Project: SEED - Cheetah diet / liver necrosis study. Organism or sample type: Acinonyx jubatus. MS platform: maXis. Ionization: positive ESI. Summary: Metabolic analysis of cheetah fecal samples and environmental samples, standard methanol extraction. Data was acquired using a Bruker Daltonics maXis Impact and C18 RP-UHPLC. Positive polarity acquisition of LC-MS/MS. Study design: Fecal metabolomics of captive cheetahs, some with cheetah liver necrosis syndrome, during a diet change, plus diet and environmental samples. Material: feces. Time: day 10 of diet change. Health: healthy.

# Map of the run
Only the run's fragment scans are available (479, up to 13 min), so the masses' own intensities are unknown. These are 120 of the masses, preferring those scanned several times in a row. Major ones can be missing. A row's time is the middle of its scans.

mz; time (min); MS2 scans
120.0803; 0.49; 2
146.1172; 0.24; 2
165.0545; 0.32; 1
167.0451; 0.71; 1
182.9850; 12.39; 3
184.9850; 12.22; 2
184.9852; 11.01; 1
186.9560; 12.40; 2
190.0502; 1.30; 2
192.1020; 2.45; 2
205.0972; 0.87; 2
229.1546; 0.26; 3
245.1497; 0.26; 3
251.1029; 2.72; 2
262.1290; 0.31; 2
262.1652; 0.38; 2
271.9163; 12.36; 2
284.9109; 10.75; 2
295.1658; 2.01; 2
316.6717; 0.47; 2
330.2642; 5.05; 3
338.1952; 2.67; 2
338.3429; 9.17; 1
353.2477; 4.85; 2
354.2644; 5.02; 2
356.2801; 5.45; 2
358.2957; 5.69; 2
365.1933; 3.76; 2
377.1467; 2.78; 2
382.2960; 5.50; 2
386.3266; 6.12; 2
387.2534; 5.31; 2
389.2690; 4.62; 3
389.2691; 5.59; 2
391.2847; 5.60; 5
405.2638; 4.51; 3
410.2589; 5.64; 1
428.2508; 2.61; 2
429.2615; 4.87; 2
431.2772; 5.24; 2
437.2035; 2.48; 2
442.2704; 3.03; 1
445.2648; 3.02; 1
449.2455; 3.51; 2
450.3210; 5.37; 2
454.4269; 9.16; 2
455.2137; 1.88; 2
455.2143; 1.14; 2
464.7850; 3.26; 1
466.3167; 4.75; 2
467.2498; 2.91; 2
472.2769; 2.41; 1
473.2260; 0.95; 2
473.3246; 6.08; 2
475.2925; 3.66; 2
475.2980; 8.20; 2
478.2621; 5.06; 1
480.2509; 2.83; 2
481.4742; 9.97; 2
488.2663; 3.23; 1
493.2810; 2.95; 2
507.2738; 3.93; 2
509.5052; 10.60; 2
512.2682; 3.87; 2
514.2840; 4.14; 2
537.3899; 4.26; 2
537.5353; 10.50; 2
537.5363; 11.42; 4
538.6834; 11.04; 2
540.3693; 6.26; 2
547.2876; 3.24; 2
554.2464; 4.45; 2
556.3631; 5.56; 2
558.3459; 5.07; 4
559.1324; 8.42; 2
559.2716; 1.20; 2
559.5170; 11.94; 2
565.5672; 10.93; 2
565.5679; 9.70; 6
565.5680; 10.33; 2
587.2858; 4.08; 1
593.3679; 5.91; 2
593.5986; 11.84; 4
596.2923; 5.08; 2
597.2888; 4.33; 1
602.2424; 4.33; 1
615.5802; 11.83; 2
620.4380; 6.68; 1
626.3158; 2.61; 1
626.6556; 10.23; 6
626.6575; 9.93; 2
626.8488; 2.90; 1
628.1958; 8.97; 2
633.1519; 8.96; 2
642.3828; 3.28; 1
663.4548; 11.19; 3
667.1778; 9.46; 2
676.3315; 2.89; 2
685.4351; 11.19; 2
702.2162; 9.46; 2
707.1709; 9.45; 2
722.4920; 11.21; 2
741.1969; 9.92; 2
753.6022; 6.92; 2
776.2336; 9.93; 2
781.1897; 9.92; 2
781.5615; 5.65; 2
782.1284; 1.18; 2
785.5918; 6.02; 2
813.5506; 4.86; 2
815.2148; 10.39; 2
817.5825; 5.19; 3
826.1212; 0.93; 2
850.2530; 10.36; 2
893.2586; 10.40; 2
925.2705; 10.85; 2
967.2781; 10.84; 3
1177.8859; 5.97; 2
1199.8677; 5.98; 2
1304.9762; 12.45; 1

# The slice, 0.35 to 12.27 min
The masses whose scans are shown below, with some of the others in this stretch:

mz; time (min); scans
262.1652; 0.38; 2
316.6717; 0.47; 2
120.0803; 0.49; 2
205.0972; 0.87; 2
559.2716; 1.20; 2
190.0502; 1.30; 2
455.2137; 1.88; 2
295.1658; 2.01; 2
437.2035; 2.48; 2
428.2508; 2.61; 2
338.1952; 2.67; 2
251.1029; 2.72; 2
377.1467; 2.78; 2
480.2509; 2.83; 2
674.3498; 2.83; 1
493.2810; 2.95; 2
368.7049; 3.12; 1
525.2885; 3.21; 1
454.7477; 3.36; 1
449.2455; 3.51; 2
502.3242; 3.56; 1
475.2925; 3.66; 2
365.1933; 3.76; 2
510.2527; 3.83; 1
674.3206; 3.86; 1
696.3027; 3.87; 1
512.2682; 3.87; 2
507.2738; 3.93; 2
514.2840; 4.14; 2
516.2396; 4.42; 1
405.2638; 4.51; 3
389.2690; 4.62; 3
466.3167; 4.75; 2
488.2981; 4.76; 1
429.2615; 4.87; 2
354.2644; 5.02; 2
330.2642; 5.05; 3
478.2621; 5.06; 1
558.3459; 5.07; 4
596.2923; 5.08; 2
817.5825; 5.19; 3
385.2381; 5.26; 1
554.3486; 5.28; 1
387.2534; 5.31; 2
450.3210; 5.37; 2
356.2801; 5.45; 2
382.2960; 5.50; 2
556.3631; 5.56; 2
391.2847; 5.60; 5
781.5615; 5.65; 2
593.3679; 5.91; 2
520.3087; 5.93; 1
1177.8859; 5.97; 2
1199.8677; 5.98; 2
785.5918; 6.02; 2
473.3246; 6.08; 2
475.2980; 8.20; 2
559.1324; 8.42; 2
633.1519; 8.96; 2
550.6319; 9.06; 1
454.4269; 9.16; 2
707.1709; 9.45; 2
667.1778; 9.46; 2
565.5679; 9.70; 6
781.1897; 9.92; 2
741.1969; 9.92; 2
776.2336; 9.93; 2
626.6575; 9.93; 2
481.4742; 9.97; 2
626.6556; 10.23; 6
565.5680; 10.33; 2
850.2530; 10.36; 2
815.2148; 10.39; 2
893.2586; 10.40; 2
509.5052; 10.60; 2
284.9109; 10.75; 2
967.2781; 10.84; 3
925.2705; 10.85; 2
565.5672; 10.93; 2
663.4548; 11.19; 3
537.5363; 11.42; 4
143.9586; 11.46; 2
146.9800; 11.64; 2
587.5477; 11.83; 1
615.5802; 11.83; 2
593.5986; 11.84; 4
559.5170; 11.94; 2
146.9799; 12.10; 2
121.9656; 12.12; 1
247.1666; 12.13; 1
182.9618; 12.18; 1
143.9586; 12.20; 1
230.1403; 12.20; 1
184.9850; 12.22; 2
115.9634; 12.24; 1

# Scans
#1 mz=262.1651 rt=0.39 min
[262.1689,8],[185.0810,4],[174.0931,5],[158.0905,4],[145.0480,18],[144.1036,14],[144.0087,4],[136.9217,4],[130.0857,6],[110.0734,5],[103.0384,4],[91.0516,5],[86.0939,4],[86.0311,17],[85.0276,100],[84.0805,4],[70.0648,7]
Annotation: Best ion formula, uncertain: C12H24NO5+. A better scan would help confirm this.
Assigned peaks: m/z 130.0857 C6H12NO2+; m/z 103.0384 C4H7O3+; m/z 85.0276 C4H5O2+; m/z 70.0648 C4H8N+

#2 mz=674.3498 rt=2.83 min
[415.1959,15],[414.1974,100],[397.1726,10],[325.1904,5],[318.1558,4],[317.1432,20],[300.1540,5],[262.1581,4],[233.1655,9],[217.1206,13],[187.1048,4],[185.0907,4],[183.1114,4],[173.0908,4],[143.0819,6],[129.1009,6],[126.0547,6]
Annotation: Small ions: 143.0819 C6H11N2O2+, 126.0547 C6H8NO2+.

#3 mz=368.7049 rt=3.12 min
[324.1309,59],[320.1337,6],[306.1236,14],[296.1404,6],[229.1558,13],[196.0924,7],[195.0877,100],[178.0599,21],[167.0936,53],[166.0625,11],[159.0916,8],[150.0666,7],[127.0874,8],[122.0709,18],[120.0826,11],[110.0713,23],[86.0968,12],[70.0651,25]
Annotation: Small ions: 159.0916 C10H11N2+, 122.0709 C6H8N3+, 110.0713 C5H8N3+, 86.0968 C5H12N+, 70.0651 C4H8N+. Possible markers: 110.0713 (histidine immonium), 70.0651 (proline immonium).

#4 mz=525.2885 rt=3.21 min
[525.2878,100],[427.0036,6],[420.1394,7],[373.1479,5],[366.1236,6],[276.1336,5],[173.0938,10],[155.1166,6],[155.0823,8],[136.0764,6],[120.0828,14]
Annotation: Composition C22H46NaO12+; not identified further. This ion alone may not settle the call.

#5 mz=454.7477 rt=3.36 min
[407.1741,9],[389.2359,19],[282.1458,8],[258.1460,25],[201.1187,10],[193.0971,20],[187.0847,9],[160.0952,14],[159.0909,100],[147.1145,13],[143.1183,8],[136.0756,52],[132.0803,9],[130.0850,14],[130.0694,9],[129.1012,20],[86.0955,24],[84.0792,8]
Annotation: Small ions: 159.0909 C10H11N2+, 143.1183 C7H15N2O+, 136.0756 C8H10NO+, 132.0803 C9H10N+. Possible markers: 159.0909 (tryptophan immonium), 136.0756 (tyrosine immonium).

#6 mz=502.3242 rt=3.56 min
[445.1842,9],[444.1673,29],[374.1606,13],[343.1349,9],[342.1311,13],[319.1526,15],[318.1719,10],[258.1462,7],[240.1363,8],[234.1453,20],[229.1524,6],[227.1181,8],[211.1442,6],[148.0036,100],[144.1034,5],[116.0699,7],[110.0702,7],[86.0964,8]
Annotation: Ion C23H44N5O7+, likely [M+H]+ of C23H43N5O7; structure open. A better scan would help confirm this.
Assigned peaks: m/z 234.1453 C9H20N3O4+; m/z 227.1181 C14H15N2O+; m/z 211.1442 C11H19N2O2+; m/z 116.0699 C5H10NO2+; m/z 110.0702 C5H8N3+; m/z 86.0964 C5H12N+

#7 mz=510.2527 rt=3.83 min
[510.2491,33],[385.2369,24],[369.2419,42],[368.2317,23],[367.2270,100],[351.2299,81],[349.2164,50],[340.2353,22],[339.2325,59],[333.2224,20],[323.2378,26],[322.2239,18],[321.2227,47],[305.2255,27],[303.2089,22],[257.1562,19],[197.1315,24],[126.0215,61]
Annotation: [M+H]+ of C26H39NO7S; probably Taurodehydrocholic acid, CC(CCC(=O)NCCS(=O)(=O)O)C1CCC2C3C(=O)CC4CC(=O)CCC4(C)C3CC(=O)C12C or a near isomer. Likely class: Steroids and steroid derivatives.
Assigned peaks: m/z 510.2491 C26H40NO7S+ (precursor); m/z 385.2369 C24H33O4+; m/z 369.2419 C24H33O3+; m/z 367.2270 C24H31O3+; m/z 349.2164 C24H29O2+; m/z 339.2325 C23H31O2+; m/z 323.2378 C23H31O+; m/z 305.2255 C23H29+; m/z 257.1562 C14H25O2S+; m/z 197.1315 C15H17+; m/z 126.0215 C2H8NO3S+
Candidates for C26H39NO7S [M+H]+, with the chance of each: Taurodehydrocholic acid, CC(CCC(=O)NCCS(=O)(=O)O)C1CCC2C3C(=O)CC4CC(=O)CCC4(C)C3CC(=O)C12C (0.20); CC(CCC(=O)NCCS(=O)(=O)O)C1CCC2C3CC(=O)C4CC(=O)CCC4(C)C3CC(=O)C12C (in silico) (0.04); other (0.76)

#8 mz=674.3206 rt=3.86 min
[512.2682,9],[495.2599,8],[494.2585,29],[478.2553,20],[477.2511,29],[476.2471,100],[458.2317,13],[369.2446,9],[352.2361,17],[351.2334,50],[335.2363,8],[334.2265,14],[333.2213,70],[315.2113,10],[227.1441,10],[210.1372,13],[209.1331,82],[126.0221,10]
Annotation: Best ion formula, uncertain: C32H52NO12S+.
Assigned peaks: m/z 512.2682 C26H42NO7S+; m/z 478.2553 C26H38O8+•; m/z 458.2317 C23H38O7S+•; m/z 369.2446 C21H37O3S+; m/z 335.2363 C24H31O+; m/z 333.2213 C24H29O+; m/z 315.2113 C24H27+; m/z 209.1331 C16H17+; m/z 126.0221 C2H8NO3S+
Candidates for C32H51NO12S [M+H]+, with the chance of each: CC(CCC(=O)NCCS(=O)(=O)O)C1CCC2C3C(O)CC4=CC(=O)CCC4(C)C3CC(OC3OC(CO)C(O)C(O)C3O)C12C (in silico) (0.08); CC(CCC(=O)NCCS(=O)(=O)O)C1CCC2C3C(OC4OC(CO)C(O)C(O)C4O)CC4=CC(=O)CCC4(C)C3CC(O)C12C (in silico) (0.04); other (0.88)

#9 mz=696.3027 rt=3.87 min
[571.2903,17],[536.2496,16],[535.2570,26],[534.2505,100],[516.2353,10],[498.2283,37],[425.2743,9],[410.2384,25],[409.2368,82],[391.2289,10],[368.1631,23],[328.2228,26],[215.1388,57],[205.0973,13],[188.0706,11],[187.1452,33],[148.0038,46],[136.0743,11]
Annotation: Best ion formula, uncertain: C32H51NNaO12S+.
Assigned peaks: m/z 571.2903 C27H48NaO9S+; m/z 535.2570 C25H43O10S+; m/z 498.2283 C26H37NNaO5S+; m/z 425.2743 C20H41O9+; m/z 409.2368 C21H38NaO4S+; m/z 148.0038 C2H7NNaO3S+
Candidates for C32H51NO12S [M+Na]+, with the chance of each: CC(CCC(=O)NCCS(=O)(=O)O)C1CCC2C3C(O)CC4=CC(=O)CCC4(C)C3CC(OC3OC(CO)C(O)C(O)C3O)C12C (in silico) (0.14); other (0.86)

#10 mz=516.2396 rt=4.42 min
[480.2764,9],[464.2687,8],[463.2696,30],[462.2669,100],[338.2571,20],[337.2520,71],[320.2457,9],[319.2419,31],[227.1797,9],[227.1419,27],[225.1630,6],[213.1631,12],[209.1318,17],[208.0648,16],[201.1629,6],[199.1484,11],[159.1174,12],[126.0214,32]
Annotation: Best ion formula, uncertain: C26H39NNaO6S+. This ion alone may not settle the call.
Assigned peaks: m/z 337.2520 C24H33O+; m/z 227.1797 C17H23+; m/z 227.1419 C16H19O+; m/z 225.1630 C17H21+; m/z 213.1631 C16H21+; m/z 209.1318 C16H17+; m/z 201.1629 C15H21+; m/z 199.1484 C15H19+; m/z 159.1174 C12H15+; m/z 126.0214 C2H8NO3S+

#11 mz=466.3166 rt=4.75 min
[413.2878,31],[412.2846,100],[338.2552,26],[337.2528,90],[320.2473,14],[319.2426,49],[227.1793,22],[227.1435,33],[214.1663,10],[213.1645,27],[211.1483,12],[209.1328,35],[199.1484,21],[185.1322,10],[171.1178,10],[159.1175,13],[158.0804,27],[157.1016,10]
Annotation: glycocholic acid, C26H43NO6, [M+H]+, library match (level 2). SMILES CC(CCC(=O)NCC(=O)O)C1CCC2C3C(O)CC4CC(O)CCC4(C)C3CC(O)C12C.
Assigned peaks: m/z 412.2846 C26H38NO3+ (loss of 3 H2O); m/z 337.2528 C24H33O+; m/z 319.2426 C24H31+; m/z 227.1793 C17H23+; m/z 227.1435 C16H19O+; m/z 213.1645 C16H21+; m/z 211.1483 C16H19+; m/z 209.1328 C16H17+; m/z 199.1484 C15H19+; m/z 185.1322 C14H17+; m/z 159.1175 C12H15+; m/z 158.0804 C7H12NO3+ (*C(C)CCC(=O)NCC(=O)O); m/z 157.1016 C12H13+

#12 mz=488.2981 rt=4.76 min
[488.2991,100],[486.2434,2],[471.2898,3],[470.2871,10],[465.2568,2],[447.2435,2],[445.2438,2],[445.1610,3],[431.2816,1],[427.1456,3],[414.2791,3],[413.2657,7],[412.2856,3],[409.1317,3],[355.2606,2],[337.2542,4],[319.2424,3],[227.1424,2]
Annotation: Appears at about the same time as scan 11, and together they fit one molecule, C26H43NO6, as [M+H]+ there and [M+Na]+ here. [M+Na]+ of C26H43NO6; best candidate, uncertain: glycocholic acid, CC(CCC(=O)NCC(=O)O)C1CCC2C3C(O)CC4CC(O)CCC4(C)C3CC(O)C12C. A better scan would help confirm this.
Assigned peaks: m/z 488.2991 C26H43NNaO6+ (precursor); m/z 470.2871 C26H41NNaO5+ (loss of H2O); m/z 445.2438 C23H36NNaO6+•; m/z 413.2657 C24H38NaO4+ (loss of C2H5NO2); m/z 412.2856 C26H38NO3+; m/z 355.2606 C22H36NaO2+; m/z 319.2424 C24H31+; m/z 227.1424 C16H19O+
Candidates for C26H43NO6 [M+Na]+, with the chance of each: glycocholic acid, CC(CCC(=O)NCC(=O)O)C1CCC2C3C(O)CC4CC(O)CCC4(C)C3CC(O)C12C (0.58); CC(CCC(=O)NCC(=O)O)C1CCC2C3(O)CCC4CC(O)CCC4(C)C3CC(O)C12C (0.03); other (0.39)

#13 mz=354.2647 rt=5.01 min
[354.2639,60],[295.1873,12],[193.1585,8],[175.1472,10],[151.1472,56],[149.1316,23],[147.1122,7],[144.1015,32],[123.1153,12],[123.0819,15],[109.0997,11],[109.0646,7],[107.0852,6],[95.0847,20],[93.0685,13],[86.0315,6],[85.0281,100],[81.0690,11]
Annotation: Ion C20H36NO4+, likely [M+H]+ of C20H35NO4; structure open. Likely class: Fatty Acyls.
Assigned peaks: m/z 354.2639 C20H36NO4+ (precursor); m/z 193.1585 C13H21O+; m/z 175.1472 C13H19+; m/z 151.1472 C11H19+; m/z 149.1316 C11H17+; m/z 144.1015 C7H14NO2+; m/z 109.0646 C7H9O+; m/z 107.0852 C8H11+; m/z 95.0847 C7H11+; m/z 85.0281 C4H5O2+; m/z 81.0690 C6H9+

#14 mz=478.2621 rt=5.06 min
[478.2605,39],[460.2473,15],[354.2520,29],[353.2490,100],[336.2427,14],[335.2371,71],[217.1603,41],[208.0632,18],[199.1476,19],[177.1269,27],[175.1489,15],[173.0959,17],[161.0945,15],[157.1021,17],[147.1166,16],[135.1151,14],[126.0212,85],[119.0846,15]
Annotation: Ion C26H40NO5S+, likely [M+H]+ of C26H39NO5S; structure open.
Assigned peaks: m/z 478.2605 C26H40NO5S+ (precursor); m/z 335.2371 C24H31O+; m/z 208.0632 C7H14NO4S+; m/z 199.1476 C15H19+; m/z 177.1269 C12H17O+; m/z 175.1489 C13H19+; m/z 173.0959 C12H13O+; m/z 147.1166 C11H15+; m/z 126.0212 C2H8NO3S+; m/z 119.0846 C9H11+
Candidates, with the chance of each: CC(CCC(=O)NCCS(=O)(=O)O)C1CCC2C3C=CC4=CC(=O)CCC4(C)C3CCC12C as [M+H]+ (in silico) (0.17); CC(CCC(=O)NCCS(=O)(=O)O)C1CCC2C3C(O)CC4=CC(=O)CCC4(C)C3CCC12C as [M+H-H2O]+ (0.06); other (0.77)

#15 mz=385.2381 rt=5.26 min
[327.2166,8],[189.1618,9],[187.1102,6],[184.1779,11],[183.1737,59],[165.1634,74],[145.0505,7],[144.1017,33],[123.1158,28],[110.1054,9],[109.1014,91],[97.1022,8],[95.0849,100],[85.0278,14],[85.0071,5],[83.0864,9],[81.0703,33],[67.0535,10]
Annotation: Ion C24H33O4+, likely [M+H]+ of C24H32O4; structure open.
Assigned peaks: m/z 183.1737 C12H23O+; m/z 165.1634 C12H21+; m/z 123.1158 C9H15+; m/z 109.1014 C8H13+; m/z 95.0849 C7H11+; m/z 85.0278 C4H5O2+; m/z 83.0864 C6H11+; m/z 81.0703 C6H9+; m/z 67.0535 C5H7+
Candidates for C24H32O4 [M+H]+, with the chance of each: CCCCCCCCCCCCC1=C(OC(C)=O)C(=O)c2ccccc2C1=O (0.34); other (0.66)

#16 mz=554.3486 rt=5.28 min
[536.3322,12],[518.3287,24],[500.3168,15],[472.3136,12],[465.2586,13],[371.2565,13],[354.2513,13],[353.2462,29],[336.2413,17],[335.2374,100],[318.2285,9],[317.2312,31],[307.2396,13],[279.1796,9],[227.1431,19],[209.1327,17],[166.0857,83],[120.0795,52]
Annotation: Ion C33H48NO6+, likely [M+H]+ of C33H47NO6; structure open.
Assigned peaks: m/z 500.3168 C33H42NO3+ (loss of 3 H2O); m/z 371.2565 C24H35O3+; m/z 353.2462 C24H33O2+; m/z 335.2374 C24H31O+; m/z 317.2312 C17H33O5+; m/z 279.1796 C13H27O6+; m/z 227.1431 C16H19O+; m/z 209.1327 C16H17+; m/z 166.0857 C9H12NO2+
Candidates for C33H47NO6 [M+H]+, with the chance of each: CC(CCC(=O)NC(Cc1ccccc1)C(=O)O)C1CCC2C3C(=O)CC4CC(O)CCC4(C)C3CC(O)C12C (in silico) (0.20); other (0.80)

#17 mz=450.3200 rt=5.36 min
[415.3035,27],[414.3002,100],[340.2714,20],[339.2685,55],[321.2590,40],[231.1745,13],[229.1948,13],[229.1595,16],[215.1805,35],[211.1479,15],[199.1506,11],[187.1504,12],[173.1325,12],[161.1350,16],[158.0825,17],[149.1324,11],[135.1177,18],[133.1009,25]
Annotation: Likely Glycoursodeoxycholic acid, CC(CCC(=O)NCC(=O)O)C1CCC2C3C(O)CC4CC(O)CCC4(C)C3CCC12C (C26H43NO5, [M+H]+).
Assigned peaks: m/z 414.3002 C26H40NO3+ (loss of 2 H2O); m/z 339.2685 C24H35O+; m/z 231.1745 C16H23O+; m/z 229.1948 C17H25+; m/z 211.1479 C16H19+; m/z 173.1325 C13H17+; m/z 149.1324 C11H17+; m/z 133.1009 C10H13+
Candidates for C26H43NO5 [M+H]+, with the chance of each: Glycoursodeoxycholic acid, CC(CCC(=O)NCC(=O)O)C1CCC2C3C(O)CC4CC(O)CCC4(C)C3CCC12C (0.81); glycodeoxycholic acid, CC(CCC(=O)NCC(=O)O)C1CCC2C3CCC4CC(O)CCC4(C)C3CC(O)C12C (0.03); other (0.16)

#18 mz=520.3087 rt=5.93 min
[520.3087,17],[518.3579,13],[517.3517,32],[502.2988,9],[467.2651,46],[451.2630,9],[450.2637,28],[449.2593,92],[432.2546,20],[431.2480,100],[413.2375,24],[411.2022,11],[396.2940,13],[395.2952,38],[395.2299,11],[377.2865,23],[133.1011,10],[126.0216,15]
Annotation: Small ions: 133.1011 C10H13+.

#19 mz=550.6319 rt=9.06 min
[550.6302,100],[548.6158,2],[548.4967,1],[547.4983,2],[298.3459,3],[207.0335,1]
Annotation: Reads as siloxane background ion. A better scan would help confirm this.

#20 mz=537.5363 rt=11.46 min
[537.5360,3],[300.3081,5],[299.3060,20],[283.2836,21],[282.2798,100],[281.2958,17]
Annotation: Tentatively N-[2-(hexadecanoylamino)ethyl]hexadecanamide, CCCCCCCCCCCCCCCC(=O)NCCNC(=O)CCCCCCCCCCCCCCC or a related isomer (C34H68N2O2, [M+H]+).
Assigned peaks: m/z 537.5360 C34H69N2O2+ (precursor); m/z 299.3060 C18H39N2O+; m/z 282.2798 C18H36NO+; m/z 281.2958 C18H37N2+

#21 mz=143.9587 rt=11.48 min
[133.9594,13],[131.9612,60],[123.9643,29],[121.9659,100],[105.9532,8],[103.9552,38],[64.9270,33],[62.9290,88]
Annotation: Reads as inorganic or metal-containing ion.

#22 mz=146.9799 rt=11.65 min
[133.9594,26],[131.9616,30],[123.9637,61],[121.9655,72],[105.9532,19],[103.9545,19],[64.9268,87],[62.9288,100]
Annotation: Reads as inorganic or metal-containing ion.

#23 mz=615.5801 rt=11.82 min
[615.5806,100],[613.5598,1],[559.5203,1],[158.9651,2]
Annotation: Composition C38H76N2NaO2+; not identified further. This ion alone may not settle the call.

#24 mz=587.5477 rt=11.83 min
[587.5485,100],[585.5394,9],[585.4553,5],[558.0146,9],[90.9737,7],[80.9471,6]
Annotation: Reads as inorganic or metal-containing ion.

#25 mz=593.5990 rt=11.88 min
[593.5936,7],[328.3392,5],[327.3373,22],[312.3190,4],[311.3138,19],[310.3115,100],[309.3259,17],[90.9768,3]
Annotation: Composition C38H77N2O2+; not identified further.

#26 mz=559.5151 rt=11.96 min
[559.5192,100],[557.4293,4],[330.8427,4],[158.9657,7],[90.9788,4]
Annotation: Reads as inorganic or metal-containing ion.

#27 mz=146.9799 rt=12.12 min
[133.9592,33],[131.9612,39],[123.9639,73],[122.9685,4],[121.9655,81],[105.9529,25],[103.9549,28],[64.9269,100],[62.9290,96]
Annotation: Reads as inorganic or metal-containing ion.

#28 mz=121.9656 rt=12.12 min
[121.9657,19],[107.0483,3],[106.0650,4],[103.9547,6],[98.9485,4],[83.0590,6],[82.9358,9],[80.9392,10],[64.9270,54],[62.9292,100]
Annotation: Reads as inorganic or metal-containing ion.

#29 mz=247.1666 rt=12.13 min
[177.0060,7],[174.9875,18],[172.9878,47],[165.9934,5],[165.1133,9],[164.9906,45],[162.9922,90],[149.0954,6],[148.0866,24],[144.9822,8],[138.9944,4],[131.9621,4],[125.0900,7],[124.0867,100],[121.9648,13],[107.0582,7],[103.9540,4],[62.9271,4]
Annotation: Best ion formula, uncertain: C12H19N6+. Some main peaks are unassigned, so the spectrum may be mixed.

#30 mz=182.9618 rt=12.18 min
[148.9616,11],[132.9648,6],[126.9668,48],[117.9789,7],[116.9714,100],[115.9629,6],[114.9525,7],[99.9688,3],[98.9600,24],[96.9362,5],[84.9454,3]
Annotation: Reads as inorganic or metal-containing ion.

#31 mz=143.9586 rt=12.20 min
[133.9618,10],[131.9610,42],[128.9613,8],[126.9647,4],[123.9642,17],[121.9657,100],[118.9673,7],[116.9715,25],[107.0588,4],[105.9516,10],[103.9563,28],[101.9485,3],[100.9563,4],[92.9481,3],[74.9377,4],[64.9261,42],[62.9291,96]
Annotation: Reads as inorganic or metal-containing ion.

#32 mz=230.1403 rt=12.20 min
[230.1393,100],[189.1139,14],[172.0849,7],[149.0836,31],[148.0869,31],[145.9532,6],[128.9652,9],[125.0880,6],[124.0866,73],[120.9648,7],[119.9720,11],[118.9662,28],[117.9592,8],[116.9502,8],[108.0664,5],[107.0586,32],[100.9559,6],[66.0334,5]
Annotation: Best ion formula, uncertain: C12H16N5+. A better scan would help confirm this.

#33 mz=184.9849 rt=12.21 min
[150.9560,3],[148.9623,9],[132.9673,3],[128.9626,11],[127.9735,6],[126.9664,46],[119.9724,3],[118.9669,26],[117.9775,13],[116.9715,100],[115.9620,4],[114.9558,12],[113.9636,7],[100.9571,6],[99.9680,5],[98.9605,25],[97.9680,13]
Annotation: Reads as inorganic or metal-containing ion.

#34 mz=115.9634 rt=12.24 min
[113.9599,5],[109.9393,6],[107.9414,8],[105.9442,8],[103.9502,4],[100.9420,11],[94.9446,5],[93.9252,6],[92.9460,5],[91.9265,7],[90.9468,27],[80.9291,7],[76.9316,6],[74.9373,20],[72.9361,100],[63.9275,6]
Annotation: Reads as inorganic or metal-containing ion.

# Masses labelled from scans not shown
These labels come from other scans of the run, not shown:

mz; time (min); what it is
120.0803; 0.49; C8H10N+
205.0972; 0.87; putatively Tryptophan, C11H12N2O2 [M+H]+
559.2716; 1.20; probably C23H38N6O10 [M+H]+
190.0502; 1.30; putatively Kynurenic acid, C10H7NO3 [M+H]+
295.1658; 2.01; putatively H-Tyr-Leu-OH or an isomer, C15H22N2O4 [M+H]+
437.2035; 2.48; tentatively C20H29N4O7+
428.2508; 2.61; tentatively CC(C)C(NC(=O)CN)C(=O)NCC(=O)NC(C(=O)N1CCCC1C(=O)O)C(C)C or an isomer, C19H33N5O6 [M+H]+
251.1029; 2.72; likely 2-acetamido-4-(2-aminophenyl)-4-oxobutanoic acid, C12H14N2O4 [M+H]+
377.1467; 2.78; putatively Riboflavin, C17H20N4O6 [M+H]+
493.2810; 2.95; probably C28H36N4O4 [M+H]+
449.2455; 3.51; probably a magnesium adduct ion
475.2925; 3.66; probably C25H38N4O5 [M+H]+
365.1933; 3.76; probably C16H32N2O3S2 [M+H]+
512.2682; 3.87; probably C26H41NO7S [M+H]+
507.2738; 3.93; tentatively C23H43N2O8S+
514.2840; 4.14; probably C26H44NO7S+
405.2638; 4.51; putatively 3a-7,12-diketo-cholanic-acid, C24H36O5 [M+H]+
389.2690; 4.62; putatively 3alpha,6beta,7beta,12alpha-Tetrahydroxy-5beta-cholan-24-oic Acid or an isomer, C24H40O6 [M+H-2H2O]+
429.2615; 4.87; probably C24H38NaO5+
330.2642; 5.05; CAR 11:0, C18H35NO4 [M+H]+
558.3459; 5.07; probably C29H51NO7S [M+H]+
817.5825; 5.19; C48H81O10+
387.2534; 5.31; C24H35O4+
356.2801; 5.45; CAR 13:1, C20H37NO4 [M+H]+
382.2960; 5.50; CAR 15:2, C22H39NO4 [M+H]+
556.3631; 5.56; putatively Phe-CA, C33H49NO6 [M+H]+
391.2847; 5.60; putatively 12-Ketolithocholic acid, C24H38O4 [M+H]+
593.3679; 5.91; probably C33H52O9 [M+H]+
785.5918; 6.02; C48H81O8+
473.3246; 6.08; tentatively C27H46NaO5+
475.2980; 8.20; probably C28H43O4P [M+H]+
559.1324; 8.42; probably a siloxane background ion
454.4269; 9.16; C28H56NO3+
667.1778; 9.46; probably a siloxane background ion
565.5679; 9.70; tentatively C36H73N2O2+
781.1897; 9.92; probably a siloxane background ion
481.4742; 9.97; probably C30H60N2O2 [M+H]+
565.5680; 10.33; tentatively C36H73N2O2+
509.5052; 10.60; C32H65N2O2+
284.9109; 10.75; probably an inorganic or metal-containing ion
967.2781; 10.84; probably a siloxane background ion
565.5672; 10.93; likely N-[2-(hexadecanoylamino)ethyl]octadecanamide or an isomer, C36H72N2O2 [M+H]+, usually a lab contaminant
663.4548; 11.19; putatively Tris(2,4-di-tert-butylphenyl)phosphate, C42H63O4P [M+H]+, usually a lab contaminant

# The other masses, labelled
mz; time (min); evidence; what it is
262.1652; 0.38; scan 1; tentatively C12H24NO5+
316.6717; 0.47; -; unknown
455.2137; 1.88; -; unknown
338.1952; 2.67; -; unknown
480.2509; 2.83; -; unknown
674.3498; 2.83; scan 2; unknown
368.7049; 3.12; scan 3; unknown
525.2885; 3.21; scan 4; probably C22H46NaO12+
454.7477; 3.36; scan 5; unknown
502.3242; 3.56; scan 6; probably C23H43N5O7 [M+H]+
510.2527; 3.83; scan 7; likely Taurodehydrocholic acid or an isomer, C26H39NO7S [M+H]+
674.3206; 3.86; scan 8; tentatively C32H52NO12S+
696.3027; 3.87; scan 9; tentatively C32H51NNaO12S+
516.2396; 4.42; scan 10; tentatively C26H39NNaO6S+
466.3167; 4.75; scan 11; putatively glycocholic acid, C26H43NO6 [M+H]+
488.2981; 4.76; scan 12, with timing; probably [M+Na]+ of the molecule that gives 466.3167 (putatively glycocholic acid)
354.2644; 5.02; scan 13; probably C20H35NO4 [M+H]+
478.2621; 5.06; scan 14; probably C26H39NO5S [M+H]+
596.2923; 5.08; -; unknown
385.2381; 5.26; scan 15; probably C24H32O4 [M+H]+
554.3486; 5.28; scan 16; probably C33H47NO6 [M+H]+
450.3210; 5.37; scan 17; likely Glycoursodeoxycholic acid, C26H43NO5 [M+H]+
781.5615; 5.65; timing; probably [2M+H]+ of the molecule that gives 391.2847 (putatively 12-Ketolithocholic acid)
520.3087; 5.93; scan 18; unknown
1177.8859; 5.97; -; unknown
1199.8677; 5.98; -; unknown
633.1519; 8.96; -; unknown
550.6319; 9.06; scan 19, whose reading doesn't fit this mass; unknown
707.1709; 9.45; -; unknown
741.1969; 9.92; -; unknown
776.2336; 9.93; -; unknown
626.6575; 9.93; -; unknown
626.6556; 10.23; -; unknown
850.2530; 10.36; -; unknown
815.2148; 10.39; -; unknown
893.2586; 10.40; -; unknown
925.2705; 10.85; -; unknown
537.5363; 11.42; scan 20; tentatively N-[2-(hexadecanoylamino)ethyl]hexadecanamide or an isomer, C34H68N2O2 [M+H]+, usually a lab contaminant
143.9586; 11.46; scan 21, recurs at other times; probably an inorganic or metal-containing ion (perhaps background, or a peak's tail)
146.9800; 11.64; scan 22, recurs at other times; probably an inorganic or metal-containing ion (perhaps background, or a peak's tail)
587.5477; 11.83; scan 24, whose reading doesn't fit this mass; unknown
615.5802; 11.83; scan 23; probably C38H76N2NaO2+
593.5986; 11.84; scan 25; probably C38H77N2O2+
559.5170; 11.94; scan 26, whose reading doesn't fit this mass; unknown
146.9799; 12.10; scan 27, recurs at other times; probably an inorganic or metal-containing ion (perhaps background, or a peak's tail)
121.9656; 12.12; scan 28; probably an inorganic or metal-containing ion
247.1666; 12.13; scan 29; tentatively C12H19N6+ (the spectrum may be mixed)
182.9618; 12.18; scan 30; probably an inorganic or metal-containing ion
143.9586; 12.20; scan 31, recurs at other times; probably an inorganic or metal-containing ion (perhaps background, or a peak's tail)
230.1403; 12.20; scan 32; tentatively C12H16N5+
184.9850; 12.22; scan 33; probably an inorganic or metal-containing ion
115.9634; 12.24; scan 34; probably an inorganic or metal-containing ion

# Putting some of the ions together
- At 4.75 min, 2 masses probably come from one molecule, putatively glycocholic acid (C26H43NO6): 466.3167 [M+H]+ and 488.2981 [M+Na]+.
- At 5.60 min, 2 masses probably come from one molecule, putatively 12-Ketolithocholic acid (C24H38O4): 391.2847 [M+H]+ and 781.5615 [2M+H]+.